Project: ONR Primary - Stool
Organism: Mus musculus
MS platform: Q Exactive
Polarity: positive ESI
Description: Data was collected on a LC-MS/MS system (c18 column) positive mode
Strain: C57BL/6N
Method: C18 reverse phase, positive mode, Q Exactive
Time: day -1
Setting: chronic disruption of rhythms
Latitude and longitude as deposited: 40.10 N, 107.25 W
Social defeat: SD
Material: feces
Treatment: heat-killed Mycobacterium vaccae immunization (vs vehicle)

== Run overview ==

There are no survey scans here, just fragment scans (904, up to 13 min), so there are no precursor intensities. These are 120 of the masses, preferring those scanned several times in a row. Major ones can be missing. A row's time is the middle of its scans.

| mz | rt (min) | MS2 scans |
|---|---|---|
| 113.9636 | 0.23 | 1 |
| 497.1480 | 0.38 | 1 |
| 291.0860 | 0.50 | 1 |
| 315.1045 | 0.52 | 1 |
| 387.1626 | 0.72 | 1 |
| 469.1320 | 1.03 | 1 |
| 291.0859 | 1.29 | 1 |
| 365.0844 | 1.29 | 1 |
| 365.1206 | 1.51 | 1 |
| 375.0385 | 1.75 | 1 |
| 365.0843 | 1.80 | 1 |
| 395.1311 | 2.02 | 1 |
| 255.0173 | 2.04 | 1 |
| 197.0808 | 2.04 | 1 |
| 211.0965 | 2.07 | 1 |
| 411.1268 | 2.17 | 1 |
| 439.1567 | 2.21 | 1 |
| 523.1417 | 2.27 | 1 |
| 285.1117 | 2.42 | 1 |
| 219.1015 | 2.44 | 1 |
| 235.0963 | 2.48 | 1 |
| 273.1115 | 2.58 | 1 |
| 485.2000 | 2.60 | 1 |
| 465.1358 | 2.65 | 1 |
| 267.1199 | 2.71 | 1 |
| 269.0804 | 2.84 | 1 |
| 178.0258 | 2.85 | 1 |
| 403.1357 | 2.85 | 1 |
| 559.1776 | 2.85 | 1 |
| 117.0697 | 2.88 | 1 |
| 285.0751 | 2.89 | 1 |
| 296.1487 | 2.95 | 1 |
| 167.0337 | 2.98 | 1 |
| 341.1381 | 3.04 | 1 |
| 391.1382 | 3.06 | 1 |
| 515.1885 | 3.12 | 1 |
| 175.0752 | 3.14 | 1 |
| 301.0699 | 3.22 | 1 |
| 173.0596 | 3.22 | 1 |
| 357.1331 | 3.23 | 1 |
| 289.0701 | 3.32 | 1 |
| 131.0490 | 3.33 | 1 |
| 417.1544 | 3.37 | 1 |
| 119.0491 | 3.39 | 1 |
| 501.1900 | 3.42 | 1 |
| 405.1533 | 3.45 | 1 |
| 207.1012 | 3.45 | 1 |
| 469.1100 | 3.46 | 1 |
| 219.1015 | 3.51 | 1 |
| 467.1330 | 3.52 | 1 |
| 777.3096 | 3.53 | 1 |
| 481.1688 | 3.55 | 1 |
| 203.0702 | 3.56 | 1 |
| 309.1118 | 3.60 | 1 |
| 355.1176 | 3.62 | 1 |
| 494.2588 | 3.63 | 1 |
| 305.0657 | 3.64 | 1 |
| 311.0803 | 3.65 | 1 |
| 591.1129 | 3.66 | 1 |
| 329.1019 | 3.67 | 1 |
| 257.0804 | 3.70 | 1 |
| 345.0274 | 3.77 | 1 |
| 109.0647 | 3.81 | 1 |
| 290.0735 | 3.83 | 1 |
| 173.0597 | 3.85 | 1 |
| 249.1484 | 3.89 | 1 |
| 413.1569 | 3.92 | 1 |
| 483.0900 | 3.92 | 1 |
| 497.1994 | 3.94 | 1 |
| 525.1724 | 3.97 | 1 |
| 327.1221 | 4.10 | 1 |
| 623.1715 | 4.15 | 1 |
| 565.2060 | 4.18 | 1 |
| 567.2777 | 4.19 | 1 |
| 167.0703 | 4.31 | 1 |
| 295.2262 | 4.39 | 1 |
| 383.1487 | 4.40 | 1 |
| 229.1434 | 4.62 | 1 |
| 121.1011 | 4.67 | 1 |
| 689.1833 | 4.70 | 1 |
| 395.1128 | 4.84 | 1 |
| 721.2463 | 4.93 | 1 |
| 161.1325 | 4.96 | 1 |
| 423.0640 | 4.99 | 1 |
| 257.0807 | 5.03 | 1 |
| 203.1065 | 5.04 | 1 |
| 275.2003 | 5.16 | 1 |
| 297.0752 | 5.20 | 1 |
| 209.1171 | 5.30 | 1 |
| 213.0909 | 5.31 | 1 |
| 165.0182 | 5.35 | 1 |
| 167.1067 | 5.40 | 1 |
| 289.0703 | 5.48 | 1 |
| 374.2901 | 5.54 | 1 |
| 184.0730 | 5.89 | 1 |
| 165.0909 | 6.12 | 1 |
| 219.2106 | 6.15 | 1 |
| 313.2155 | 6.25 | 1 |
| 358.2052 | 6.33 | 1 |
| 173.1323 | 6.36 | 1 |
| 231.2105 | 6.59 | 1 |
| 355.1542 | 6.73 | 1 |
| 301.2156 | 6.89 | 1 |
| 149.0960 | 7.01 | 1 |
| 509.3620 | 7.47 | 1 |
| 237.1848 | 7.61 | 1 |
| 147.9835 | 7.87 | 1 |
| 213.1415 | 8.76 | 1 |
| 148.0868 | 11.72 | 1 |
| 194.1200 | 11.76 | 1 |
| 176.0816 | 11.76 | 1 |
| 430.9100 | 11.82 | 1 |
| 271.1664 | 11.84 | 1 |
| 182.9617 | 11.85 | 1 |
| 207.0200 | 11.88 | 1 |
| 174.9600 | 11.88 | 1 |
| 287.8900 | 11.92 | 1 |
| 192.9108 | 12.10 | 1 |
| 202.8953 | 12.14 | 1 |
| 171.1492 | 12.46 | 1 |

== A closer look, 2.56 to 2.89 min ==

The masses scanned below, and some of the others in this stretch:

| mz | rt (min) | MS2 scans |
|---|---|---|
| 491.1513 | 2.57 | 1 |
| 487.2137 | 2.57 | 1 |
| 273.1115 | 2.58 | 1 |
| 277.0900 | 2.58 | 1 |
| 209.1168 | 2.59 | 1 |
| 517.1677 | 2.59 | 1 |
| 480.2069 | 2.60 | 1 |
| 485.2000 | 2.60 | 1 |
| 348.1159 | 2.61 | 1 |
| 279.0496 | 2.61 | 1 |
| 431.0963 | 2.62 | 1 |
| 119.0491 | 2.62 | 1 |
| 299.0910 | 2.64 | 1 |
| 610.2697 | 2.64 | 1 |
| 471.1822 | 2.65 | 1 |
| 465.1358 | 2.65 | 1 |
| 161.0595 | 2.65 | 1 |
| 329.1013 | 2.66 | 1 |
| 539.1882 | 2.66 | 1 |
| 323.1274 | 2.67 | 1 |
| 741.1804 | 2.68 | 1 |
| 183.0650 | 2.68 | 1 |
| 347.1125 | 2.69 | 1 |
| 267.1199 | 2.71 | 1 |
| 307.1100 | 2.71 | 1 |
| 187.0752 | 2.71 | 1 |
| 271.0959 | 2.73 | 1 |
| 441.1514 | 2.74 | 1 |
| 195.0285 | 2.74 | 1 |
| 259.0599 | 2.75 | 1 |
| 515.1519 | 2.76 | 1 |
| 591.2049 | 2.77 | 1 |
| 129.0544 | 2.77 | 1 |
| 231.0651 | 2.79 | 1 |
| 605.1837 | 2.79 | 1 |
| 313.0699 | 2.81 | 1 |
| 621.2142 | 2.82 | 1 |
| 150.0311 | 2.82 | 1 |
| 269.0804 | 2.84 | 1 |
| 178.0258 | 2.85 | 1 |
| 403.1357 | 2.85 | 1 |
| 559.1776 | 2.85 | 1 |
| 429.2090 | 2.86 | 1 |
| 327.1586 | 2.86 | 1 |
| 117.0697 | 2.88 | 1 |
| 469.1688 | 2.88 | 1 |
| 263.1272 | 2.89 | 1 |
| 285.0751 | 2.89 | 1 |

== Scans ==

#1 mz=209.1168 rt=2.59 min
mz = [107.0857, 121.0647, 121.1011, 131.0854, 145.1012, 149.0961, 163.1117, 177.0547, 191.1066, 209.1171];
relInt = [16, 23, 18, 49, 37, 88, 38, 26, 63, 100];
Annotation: Ion formula C12H17O3+; adduct and structure open. (p = 1.00)

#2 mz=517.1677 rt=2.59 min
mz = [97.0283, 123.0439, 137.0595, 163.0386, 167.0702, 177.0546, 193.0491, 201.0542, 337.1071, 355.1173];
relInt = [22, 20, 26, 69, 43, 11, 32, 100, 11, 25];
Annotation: Tentative composition C24H30NaO11+. (p = 0.68)

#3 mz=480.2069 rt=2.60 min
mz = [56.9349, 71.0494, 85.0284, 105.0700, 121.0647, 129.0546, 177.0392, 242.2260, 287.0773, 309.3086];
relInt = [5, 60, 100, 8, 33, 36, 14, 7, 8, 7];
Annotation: Tentatively Forsythoside E, CC1OC(OCC2OC(OCCc3ccc(O)c(O)c3)C(O)C(O)C2O)C(O)C(O)C1O or a related isomer (C20H30O12, [M+NH4]+). (p = 0.62) Class: Organooxygen compounds.

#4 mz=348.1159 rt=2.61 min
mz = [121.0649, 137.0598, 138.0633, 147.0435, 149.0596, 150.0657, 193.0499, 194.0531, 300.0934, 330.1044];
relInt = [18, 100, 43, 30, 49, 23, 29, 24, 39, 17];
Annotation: Low-mass fragments fit 137.0598 C8H9O2+, 121.0649 C8H9O+. Tentative formulas, best first: C11H23KN3O7+ 0.10.

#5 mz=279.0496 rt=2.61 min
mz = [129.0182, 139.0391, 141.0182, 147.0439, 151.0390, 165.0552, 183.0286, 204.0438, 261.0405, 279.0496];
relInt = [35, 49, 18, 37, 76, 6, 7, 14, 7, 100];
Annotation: Assigned ions: 151.0390 C8H7O3+, 147.0439 C9H7O2+, 139.0391 C7H7O3+. Ion formula C13H11O7+; adduct and structure open. (p = 0.97)

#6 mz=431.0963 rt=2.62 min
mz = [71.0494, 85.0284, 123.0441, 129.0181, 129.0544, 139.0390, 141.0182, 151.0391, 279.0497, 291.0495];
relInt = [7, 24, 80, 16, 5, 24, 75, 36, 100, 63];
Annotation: Assigned ions: 279.0497 C13H11O7+, 123.0441 C7H7O2+. Tentative composition C21H19O10+. (p = 0.75)

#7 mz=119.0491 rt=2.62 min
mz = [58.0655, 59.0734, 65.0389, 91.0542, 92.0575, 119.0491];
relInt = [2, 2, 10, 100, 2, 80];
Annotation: Precursor loses CO to 91.0542. Ion formula C8H7O+; adduct and structure open. (p = 1.00)

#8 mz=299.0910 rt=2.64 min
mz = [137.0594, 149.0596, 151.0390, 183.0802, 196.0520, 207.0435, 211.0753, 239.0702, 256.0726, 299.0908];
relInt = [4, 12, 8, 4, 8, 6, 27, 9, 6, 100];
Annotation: Ion formula C17H15O5+; adduct and structure open. May be an in-source fragment. (p = 1.00)

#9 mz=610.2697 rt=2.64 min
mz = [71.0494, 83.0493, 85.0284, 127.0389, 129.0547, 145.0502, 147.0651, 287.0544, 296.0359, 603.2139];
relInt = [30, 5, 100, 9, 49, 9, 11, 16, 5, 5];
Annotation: Likely formula C26H40O15 ([M+NH4]+, ion C26H44NO15+). (p = 0.94)

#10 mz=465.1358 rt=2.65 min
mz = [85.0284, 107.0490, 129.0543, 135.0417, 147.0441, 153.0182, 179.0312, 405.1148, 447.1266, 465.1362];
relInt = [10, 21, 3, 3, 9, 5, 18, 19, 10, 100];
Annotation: Fragments: 405.1148 C18H22NaO9+, 179.0312 C7H8NaO4+, 107.0490 C7H7O+. Tentative composition C20H26NaO11+. (p = 0.76)

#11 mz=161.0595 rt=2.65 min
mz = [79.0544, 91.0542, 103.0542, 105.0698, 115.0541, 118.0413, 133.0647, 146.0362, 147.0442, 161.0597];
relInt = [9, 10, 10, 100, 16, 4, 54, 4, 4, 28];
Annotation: Peaks explained: 133.0647 C9H9O+, 105.0698 C8H9+. Ion formula C10H9O2+; adduct and structure open. (p = 1.00)

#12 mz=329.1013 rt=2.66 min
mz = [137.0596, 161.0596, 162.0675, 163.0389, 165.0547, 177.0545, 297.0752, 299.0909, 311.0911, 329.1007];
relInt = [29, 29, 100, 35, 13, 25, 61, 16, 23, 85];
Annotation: Fragments: 297.0752 C17H13O5+, 163.0389 C9H7O3+, 137.0596 C8H9O2+. Ion formula C18H17O6+; adduct and structure open. (p = 1.00)

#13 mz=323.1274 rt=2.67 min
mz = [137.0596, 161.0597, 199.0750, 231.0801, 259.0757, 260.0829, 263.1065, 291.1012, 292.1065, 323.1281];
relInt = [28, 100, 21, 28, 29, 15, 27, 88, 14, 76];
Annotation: Ion formula C20H19O4+; adduct and structure open. (p = 1.00)

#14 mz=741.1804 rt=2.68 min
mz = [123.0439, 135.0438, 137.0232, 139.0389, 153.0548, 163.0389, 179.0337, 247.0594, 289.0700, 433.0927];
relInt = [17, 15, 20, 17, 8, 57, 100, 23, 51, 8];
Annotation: [M+H]+ of C39H32O15, probably cinchonain IIa, O=C1CC(c2ccc(O)c(O)c2)c2c(cc(O)c3c2OC(c2ccc(O)c(O)c2)C(O)C3c2c(O)cc(O)c3c2OC(c2ccc(O)c(O)c2)C(O)C3)O1. (p = 0.73). Class: Flavonoids.
Possible structures for C39H32O15 [M+H]+ (probability):
- cinchonain IIa, O=C1CC(c2ccc(O)c(O)c2)c2c(cc(O)c3c2OC(c2ccc(O)c(O)c2)C(O)C3c2c(O)cc(O)c3c2OC(c2ccc(O)c(O)c2)C(O)C3)O1 (0.73)
- not listed (0.27)

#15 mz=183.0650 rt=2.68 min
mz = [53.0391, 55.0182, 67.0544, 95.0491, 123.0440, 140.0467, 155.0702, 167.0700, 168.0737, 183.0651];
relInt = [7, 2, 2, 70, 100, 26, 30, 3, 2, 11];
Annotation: Assigned ions: 123.0440 C7H7O2+, 95.0491 C6H7O+. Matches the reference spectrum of Syringaldehyde. Formula C9H10O4, ion [M+H]+, structure COc1cc(C=O)cc(OC)c1O.

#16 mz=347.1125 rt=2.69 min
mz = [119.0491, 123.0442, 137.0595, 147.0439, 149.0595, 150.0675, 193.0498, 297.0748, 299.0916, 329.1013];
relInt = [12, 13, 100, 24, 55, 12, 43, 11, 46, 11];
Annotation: Ion formula C18H19O7+; adduct and structure open. (p = 1.00).
Possible structures (probability):
- guaiacylglycerol-beta-vanillic acid ether, COc1cc(C(O)C(CO)Oc2ccc(C(=O)O)cc2OC)ccc1O as [M+H-H2O]+ (0.27)
- COc1cc(C2Oc3cc(C=O)cc(OC)c3OC2CO)ccc1O as [M+H]+ (0.05)
- COc1cc(C2Oc3c(OC)cc(C(=O)O)cc3C2CO)ccc1O as [M+H]+ (0.05)
- not listed (0.63)

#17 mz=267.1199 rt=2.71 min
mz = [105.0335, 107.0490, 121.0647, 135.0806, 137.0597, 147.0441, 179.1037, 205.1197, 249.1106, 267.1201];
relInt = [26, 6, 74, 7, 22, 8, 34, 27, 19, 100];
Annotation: Precursor loses H2O to 249.1106. Tentative formulas, best first: C12H20NaO5+ 0.59. Top candidate: [M+Na]+ of C12H20O5. Assuming C12H20NaO5+: fragments: 179.1037 C9H16NaO2+, 121.0647 C8H9O+.

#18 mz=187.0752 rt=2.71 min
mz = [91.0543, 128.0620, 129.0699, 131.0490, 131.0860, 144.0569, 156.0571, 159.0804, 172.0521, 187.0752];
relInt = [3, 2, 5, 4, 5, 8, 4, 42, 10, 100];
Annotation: Assigned product ions: 159.0804 C11H11O+, 131.0860 C10H11+, 129.0699 C10H9+. Ion formula C12H11O2+; adduct and structure open. (p = 1.00)

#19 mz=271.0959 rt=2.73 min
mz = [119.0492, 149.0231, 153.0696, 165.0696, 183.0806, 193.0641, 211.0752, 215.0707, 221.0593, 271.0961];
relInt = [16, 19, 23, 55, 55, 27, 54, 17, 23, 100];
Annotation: Assigned product ions: 183.0806 C13H11O+, 165.0696 C13H9+. Likely formula C16H14O4 ([M+H]+, ion C16H15O4+). (p = 0.90). Class: Stilbenes.
Possible structures for C16H14O4 [M+H]+ (probability):
- COc1cc(C=Cc2ccc(O)c(C=O)c2)ccc1O (0.12)
- COc1cc(C=Cc2ccc(O)cc2)cc(C=O)c1O (in silico) (0.05)
- not listed (0.83)

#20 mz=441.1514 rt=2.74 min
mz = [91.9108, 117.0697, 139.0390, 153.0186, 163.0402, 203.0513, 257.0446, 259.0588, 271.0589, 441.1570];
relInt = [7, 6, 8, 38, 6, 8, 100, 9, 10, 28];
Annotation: Tentative composition C22H26NaO8+. (p = 0.74)

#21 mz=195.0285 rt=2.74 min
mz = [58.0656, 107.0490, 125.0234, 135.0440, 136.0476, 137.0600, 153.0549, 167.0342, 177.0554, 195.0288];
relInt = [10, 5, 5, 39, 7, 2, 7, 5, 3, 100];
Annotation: Precursor loses CO to 167.0342. Likely formula C9H6O5 ([M+H]+, ion C9H7O5+). (p = 0.72)

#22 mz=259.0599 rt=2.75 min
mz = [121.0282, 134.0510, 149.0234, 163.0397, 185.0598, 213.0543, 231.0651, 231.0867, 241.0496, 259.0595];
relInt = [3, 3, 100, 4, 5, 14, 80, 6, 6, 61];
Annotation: Ion formula C14H11O5+; adduct and structure open. (p = 1.00)

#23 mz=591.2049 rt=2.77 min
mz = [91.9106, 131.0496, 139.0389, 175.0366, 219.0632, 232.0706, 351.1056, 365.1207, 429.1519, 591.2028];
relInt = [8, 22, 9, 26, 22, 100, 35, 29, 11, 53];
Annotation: Likely formula C27H36O13 ([M+Na]+, ion C27H36NaO13+). (p = 0.97). Class: Lignan glycosides.
Possible structures for C27H36O13 [M+Na]+ (probability):
- Citrusin B, COc1cc(C(O)C(CO)Oc2c(OC)cc(C=CCO)cc2OC)ccc1OC1OC(CO)C(O)C(O)C1O (0.50)
- Guaiacylglycerol beta-sinapyl ether 7-O-glucoside, COc1cc(C(OC2OC(CO)C(O)C(O)C2O)C(CO)Oc2c(OC)cc(C=CCO)cc2OC)ccc1O (0.04)
- not listed (0.46)

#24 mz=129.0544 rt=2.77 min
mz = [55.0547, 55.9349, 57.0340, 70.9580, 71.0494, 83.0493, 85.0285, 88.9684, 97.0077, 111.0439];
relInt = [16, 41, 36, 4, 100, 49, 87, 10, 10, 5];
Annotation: Ion formula C6H9O3+; adduct and structure open. (p = 1.00)

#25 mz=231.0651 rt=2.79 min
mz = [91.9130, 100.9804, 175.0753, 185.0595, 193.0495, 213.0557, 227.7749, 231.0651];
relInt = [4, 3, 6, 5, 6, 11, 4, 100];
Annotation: Precursor loses H2O to 213.0557, CH2O2 to 185.0595. Fragment formulas: 193.0495 C10H9O4+, 175.0753 C11H11O2+. Ion formula C13H11O4+; adduct and structure open.

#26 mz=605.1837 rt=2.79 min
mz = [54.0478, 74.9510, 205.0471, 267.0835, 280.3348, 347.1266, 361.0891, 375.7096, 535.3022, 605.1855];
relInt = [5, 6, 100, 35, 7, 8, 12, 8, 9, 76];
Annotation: Likely formula C27H34O14 ([M+Na]+, ion C27H34NaO14+). (p = 0.95)

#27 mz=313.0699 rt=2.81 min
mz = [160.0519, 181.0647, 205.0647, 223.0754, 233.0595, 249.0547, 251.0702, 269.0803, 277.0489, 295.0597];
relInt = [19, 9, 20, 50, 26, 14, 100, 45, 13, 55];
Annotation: Fragments: 295.0597 C17H11O5+, 251.0702 C16H11O3+, 223.0754 C15H11O2+. Formula C17H12O6, ion [M+H]+. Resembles 4-(3,4-dihydroxyphenyl)-6,7-dihydroxynaphthalene-2-carboxylic acid (O=C(O)c1cc(-c2ccc(O)c(O)c2)c2cc(O)c(O)cc2c1) but not peak for peak; possibly an isomer. Belongs to Naphthalenes.

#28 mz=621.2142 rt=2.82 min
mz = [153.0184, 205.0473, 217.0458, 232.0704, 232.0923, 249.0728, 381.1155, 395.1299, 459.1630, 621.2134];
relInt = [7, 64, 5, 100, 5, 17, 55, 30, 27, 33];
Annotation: Assigned product ions: 459.1630 C22H28NaO9+, 395.1299 C17H24NaO9+, 381.1155 C16H22NaO9+, 205.0473 C9H10NaO4+. Likely formula C28H38O14 ([M+Na]+, ion C28H38NaO14+). (p = 0.96). Class: Lignan glycosides.
Possible structures for C28H38O14 [M+Na]+ (probability):
- COc1cc(C=CCO)cc(OC)c1OC(CO)C(O)c1cc(OC)c(OC2OC(CO)C(O)C(O)C2O)c(OC)c1 (0.44)
- COc1cc(C(O)C(COC2OC(CO)C(O)C(O)C2O)Oc2c(OC)cc(CC=CO)cc2OC)cc(OC)c1O (0.04)
- COc1cc(OC(CO)C(O)c2cc(OC)c(OC3OC(CO)C(O)C(O)C3O)c(OC)c2)c(OC)cc1C=CCO (0.04)
- not listed (0.48)

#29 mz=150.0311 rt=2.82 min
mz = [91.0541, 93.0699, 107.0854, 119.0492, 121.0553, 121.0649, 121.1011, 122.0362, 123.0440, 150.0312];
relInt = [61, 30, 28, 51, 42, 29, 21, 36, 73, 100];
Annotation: Precursor loses CO to 122.0362.

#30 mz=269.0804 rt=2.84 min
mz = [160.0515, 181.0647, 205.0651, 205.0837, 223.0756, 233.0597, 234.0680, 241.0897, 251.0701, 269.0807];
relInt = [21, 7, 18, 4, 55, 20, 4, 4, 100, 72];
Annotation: Ion formula C16H13O4+; adduct and structure open. (p = 1.00)

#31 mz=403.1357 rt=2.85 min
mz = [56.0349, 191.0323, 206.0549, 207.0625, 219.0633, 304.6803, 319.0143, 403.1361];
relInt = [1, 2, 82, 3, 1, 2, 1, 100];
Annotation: Tentatively COc1cc(C(O)C(CO)Oc2c(OC)cc(CO)cc2OC)ccc1O (C19H24O8, [M+Na]+). (p = 0.57). Class: Dibenzylbutane lignans.
Possible structures for C19H24O8 [M+Na]+ (probability):
- COc1cc(C(O)C(CO)Oc2c(OC)cc(CO)cc2OC)ccc1O (0.57)
- not listed (0.43)

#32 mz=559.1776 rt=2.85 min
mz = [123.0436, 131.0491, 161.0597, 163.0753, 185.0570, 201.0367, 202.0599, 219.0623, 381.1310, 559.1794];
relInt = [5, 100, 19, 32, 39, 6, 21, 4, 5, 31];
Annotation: Peaks explained: 381.1310 C20H22NaO6+, 201.0367 C6H10NaO6+, 185.0570 C10H10NaO2+, 163.0753 C10H11O2+, 161.0597 C10H9O2+, 131.0491 C9H7O+. Tentative composition C26H32NaO12+. (p = 0.75)

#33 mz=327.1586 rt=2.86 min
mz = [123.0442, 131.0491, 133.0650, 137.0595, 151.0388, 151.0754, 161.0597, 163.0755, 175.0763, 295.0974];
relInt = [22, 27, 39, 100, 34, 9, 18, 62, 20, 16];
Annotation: Assigned product ions: 163.0755 C10H11O2+, 151.0388 C8H7O3+, 137.0595 C8H9O2+, 133.0650 C9H9O+, 131.0491 C9H7O+, 123.0442 C7H7O2+. Ion formula C20H23O4+; adduct and structure open. (p = 0.99)

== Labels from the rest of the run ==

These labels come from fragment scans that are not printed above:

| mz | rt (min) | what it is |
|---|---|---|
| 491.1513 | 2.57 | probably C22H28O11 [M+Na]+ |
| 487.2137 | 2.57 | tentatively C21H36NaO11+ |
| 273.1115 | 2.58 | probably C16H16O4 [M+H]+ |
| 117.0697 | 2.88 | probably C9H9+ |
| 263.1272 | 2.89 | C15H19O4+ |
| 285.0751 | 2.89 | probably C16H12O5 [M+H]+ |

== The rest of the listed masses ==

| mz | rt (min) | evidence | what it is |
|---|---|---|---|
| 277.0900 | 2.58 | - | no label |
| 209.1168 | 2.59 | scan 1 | C12H17O3+ |
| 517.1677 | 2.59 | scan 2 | tentatively C24H30NaO11+ |
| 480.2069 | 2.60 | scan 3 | tentatively Forsythoside E or an isomer, C20H30O12 [M+NH4]+ |
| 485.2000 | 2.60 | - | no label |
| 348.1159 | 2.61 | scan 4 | no label |
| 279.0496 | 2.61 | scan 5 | C13H11O7+ |
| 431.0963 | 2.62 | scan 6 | tentatively C21H19O10+ |
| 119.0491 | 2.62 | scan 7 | C8H7O+ |
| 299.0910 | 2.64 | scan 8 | C17H15O5+ |
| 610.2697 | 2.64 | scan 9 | probably C26H40O15 [M+NH4]+ |
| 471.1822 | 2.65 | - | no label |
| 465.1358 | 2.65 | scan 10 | tentatively C20H26NaO11+ |
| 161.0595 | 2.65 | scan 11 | C10H9O2+ |
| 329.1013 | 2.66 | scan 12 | C18H17O6+ |
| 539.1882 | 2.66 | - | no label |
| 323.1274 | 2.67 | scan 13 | C20H19O4+ |
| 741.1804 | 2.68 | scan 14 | likely cinchonain IIa, C39H32O15 [M+H]+ |
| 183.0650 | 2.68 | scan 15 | putatively Syringaldehyde, C9H10O4 [M+H]+ |
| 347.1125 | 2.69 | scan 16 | C18H19O7+ |
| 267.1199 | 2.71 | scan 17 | no label |
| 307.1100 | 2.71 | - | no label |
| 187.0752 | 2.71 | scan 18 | C12H11O2+ |
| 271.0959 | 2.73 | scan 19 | probably C16H14O4 [M+H]+ |
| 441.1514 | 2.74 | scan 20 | tentatively C22H26NaO8+ |
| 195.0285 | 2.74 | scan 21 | probably C9H6O5 [M+H]+ |
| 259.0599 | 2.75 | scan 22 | C14H11O5+ |
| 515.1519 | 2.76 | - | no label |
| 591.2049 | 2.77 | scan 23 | probably C27H36O13 [M+Na]+ |
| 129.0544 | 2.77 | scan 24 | C6H9O3+ |
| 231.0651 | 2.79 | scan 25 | probably C13H11O4+ |
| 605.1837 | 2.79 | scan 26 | probably C27H34O14 [M+Na]+ |
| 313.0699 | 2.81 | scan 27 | tentatively 4-(3,4-dihydroxyphenyl)-6,7-dihydroxynaphthalene-2-carboxylic acid or an isomer, C17H12O6 [M+H]+ |
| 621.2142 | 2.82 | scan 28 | probably C28H38O14 [M+Na]+ |
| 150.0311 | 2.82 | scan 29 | no label |
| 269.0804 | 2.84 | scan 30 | C16H13O4+ |
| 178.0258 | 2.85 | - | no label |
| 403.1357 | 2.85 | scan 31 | tentatively COc1cc(C(O)C(CO)Oc2c(OC)cc(CO)cc2OC)ccc1O, C19H24O8 [M+Na]+ |
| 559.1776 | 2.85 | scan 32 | tentatively C26H32NaO12+ |
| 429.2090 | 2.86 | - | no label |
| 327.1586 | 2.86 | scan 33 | C20H23O4+ |
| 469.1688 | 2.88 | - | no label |